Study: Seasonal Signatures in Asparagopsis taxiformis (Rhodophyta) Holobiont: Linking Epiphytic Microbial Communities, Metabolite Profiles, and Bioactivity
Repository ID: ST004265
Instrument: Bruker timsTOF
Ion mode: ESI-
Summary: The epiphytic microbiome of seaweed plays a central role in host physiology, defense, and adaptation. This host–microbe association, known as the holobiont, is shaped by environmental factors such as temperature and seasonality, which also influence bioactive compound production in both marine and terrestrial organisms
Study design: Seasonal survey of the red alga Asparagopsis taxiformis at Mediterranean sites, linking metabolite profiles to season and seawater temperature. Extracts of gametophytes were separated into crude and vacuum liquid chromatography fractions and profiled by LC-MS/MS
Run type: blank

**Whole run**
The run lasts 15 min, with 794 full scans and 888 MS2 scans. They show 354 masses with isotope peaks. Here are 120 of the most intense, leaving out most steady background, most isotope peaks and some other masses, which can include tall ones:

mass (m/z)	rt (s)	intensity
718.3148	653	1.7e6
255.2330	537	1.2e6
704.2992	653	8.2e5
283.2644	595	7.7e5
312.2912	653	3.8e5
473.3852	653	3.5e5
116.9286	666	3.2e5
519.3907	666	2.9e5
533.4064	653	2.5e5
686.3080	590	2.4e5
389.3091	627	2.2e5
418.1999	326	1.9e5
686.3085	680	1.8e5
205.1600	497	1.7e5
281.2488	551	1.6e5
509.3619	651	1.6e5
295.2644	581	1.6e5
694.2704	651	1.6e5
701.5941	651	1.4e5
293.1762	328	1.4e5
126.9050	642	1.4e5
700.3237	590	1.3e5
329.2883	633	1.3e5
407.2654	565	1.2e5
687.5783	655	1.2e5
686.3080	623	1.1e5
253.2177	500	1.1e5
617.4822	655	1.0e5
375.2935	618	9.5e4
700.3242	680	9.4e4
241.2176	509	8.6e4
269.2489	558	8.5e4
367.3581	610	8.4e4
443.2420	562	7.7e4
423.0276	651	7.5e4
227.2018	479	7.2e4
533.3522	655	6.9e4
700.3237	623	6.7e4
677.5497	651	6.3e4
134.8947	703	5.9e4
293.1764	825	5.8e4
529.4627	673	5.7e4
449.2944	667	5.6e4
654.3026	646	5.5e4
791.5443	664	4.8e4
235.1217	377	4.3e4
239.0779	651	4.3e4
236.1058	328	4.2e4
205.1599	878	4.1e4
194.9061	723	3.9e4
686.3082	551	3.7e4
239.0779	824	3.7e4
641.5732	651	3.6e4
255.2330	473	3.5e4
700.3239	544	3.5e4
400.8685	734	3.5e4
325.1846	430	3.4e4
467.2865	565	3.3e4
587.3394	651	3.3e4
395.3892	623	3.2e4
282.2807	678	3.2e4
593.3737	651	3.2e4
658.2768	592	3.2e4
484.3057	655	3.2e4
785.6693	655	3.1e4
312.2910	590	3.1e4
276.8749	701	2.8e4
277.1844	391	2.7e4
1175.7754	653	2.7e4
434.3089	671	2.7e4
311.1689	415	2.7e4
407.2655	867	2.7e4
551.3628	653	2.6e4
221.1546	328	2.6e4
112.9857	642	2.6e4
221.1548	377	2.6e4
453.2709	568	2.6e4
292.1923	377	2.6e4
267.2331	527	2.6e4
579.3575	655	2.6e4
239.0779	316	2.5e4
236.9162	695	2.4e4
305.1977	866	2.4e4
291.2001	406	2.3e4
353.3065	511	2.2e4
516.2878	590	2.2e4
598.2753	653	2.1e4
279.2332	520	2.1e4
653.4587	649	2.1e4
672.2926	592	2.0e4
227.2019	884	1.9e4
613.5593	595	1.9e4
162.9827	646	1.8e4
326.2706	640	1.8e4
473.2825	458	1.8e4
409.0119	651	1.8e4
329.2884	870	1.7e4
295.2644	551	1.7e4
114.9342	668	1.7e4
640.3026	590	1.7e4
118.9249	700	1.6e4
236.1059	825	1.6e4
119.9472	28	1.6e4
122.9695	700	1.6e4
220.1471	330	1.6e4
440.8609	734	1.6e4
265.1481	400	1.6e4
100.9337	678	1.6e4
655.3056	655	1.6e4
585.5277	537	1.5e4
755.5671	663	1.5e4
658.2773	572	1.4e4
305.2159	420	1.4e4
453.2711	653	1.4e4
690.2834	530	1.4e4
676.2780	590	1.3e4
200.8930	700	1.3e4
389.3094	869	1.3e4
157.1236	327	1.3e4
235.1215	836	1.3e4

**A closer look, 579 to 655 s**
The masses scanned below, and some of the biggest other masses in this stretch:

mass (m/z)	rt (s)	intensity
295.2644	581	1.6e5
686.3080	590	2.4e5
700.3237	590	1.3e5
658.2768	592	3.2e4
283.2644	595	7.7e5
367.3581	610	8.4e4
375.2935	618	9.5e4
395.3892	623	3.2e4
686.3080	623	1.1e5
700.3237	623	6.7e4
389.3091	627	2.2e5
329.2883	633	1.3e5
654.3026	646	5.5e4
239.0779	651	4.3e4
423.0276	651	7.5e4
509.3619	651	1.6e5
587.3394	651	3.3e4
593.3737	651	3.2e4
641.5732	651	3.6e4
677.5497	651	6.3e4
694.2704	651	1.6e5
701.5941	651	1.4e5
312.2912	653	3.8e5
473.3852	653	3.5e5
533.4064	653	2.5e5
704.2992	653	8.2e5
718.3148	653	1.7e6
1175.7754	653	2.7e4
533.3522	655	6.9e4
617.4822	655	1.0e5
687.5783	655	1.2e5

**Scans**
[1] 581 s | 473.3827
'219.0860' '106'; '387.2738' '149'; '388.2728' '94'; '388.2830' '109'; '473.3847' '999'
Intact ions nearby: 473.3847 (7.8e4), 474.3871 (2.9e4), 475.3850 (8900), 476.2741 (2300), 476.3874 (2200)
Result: Best ion formula, uncertain: C27H53O6-. This ion alone may not settle the call.
Annotated peaks:
387.2738 C21H39O6- (loss of C6H14)
473.3847 C27H53O6- (precursor)

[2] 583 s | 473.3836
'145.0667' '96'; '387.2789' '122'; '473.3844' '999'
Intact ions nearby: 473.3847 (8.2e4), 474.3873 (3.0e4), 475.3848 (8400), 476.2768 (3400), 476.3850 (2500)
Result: Best ion formula, uncertain: C27H53O6-. This ion alone may not settle the call.

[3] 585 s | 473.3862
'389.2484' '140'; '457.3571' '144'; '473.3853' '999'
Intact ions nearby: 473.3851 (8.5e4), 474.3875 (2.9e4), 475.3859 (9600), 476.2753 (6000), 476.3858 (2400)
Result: Best ion formula, uncertain: C27H53O6-. This ion alone may not settle the call.

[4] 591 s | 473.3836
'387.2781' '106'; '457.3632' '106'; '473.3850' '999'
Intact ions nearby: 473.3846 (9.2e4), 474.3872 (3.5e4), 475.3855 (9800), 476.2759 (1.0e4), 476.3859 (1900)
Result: Best ion formula, uncertain: C27H53O6-. This ion alone may not settle the call.

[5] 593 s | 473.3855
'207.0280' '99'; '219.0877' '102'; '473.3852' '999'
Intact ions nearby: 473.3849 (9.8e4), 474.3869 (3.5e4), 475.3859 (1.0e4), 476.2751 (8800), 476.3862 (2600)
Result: Best ion formula, uncertain: C27H53O6-. This ion alone may not settle the call.
Annotated peaks:
219.0877 C9H15O6-
473.3852 C27H53O6- (precursor)

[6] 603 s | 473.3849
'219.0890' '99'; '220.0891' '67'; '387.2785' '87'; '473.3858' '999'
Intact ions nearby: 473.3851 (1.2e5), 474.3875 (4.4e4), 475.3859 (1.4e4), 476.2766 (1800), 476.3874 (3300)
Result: Best ion formula, uncertain: C27H53O6-. This ion alone may not settle the call.

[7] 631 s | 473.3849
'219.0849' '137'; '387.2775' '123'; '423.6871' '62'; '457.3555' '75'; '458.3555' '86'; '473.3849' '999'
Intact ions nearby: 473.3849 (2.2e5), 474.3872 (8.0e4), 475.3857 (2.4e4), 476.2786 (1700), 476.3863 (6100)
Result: Best ion formula, uncertain: C27H53O6-. This scan alone may not settle the call.

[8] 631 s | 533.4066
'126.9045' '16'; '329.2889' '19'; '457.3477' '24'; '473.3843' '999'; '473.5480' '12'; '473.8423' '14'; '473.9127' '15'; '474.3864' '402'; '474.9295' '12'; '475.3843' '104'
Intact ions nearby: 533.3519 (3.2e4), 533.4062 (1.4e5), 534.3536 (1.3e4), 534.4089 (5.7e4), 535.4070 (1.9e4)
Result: Best ion formula, uncertain: C29H57O8-. This ion alone may not settle the call.
Annotated peaks:
473.3843 C27H53O6- (loss of C2H4O2)

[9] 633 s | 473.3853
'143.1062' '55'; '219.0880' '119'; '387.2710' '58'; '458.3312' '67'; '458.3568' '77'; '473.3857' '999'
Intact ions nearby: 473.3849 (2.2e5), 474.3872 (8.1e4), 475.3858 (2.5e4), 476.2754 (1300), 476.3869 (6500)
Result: Appears at about the same time as scan 8, and together they fit one molecule, C27H54O6, as [M+CH3COO]- there and [M-H]- here. The ion is then C27H53O6-.

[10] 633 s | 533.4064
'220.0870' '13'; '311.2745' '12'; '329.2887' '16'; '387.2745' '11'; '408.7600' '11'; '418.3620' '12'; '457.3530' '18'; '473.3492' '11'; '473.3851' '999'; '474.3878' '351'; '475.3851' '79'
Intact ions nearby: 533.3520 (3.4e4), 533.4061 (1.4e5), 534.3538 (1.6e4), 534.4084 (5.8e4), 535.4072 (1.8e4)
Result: Best ion formula, uncertain: C29H57O8-. This ion alone may not settle the call.
Annotated peaks:
473.3851 C27H53O6- (loss of C2H4O2)

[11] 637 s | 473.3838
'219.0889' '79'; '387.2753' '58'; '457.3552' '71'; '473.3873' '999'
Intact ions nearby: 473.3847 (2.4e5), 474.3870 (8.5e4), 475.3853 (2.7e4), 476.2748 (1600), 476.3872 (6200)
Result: Appears at about the same time as scan 8, and the two masses fit one molecule, C27H54O6, as [M+CH3COO]- there and [M-H]- here. The ion is then C27H53O6-.
Annotated peaks:
387.2753 C21H39O6- (loss of C6H14)
457.3552 C26H49O6- (loss of CH4)
473.3873 C27H53O6- (precursor)

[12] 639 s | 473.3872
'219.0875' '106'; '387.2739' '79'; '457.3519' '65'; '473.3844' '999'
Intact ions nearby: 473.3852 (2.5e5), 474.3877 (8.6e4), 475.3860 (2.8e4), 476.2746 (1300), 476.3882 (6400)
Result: Appears at about the same time as scan 8, and the two masses fit one molecule, C27H54O6, as [M+CH3COO]- there and [M-H]- here. That would make the ion C27H53O6-.
Annotated peaks:
219.0875 C9H15O6-
387.2739 C21H39O6- (loss of C6H14)
457.3519 C26H49O6- (loss of CH4)
473.3844 C27H53O6- (precursor)

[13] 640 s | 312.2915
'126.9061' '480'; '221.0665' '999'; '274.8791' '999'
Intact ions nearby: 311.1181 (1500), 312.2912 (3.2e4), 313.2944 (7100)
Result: Composition C19H38NO2-; not identified further. This scan alone may not settle the call. Some main peaks are unassigned, so the spectrum may be mixed.

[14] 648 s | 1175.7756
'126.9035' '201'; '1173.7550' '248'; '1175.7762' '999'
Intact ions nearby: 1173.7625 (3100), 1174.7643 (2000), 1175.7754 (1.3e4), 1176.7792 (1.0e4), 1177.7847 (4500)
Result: Composition C73H107O12-; not identified further. This scan alone may not settle the call.

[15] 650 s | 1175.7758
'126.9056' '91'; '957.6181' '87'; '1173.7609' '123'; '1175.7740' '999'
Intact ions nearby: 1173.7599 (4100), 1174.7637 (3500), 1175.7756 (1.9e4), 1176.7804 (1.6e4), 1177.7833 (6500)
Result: Composition C73H107O12-; not identified further. This scan alone may not settle the call.

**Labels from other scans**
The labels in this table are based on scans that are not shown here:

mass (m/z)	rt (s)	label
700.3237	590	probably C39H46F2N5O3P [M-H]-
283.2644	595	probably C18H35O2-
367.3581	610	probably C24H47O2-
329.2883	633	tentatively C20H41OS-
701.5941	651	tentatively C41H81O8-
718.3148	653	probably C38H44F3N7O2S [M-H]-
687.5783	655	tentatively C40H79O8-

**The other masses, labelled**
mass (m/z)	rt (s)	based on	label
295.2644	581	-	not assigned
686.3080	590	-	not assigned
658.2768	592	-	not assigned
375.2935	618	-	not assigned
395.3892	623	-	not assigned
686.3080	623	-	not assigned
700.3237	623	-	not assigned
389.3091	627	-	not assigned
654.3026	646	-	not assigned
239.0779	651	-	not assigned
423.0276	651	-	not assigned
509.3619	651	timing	probably [M+Cl]- of the molecule that gives 533.4064 (tentatively C27H54O6)
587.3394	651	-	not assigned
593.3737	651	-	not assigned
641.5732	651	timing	probably [M-H]- of the molecule that gives 687.5783 (tentatively C39H78O6)
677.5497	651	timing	probably [M+Cl]- of the molecule that gives 687.5783 (tentatively C39H78O6)
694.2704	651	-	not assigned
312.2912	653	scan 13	probably C19H38NO2- (the spectrum may be mixed)
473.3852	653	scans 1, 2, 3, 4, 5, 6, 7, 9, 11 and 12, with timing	probably [M-H]- of the molecule that gives 533.4064 (tentatively C27H54O6)
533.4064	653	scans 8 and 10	tentatively C29H57O8-, which with 473.3852 and 509.3619 fits [M+CH3COO]- of C27H54O6
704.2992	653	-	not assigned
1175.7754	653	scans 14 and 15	probably C73H107O12-
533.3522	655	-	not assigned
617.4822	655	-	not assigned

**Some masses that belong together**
- At 653 s, 3 masses probably come from one molecule, C27H54O6: 533.4064 [M+CH3COO]-, 473.3852 [M-H]- and 509.3619 [M+Cl]-.
- At 655 s, 3 masses probably come from one molecule, C39H78O6: 687.5783 [M+HCOO]-, 641.5732 [M-H]- and 677.5497 [M+Cl]-.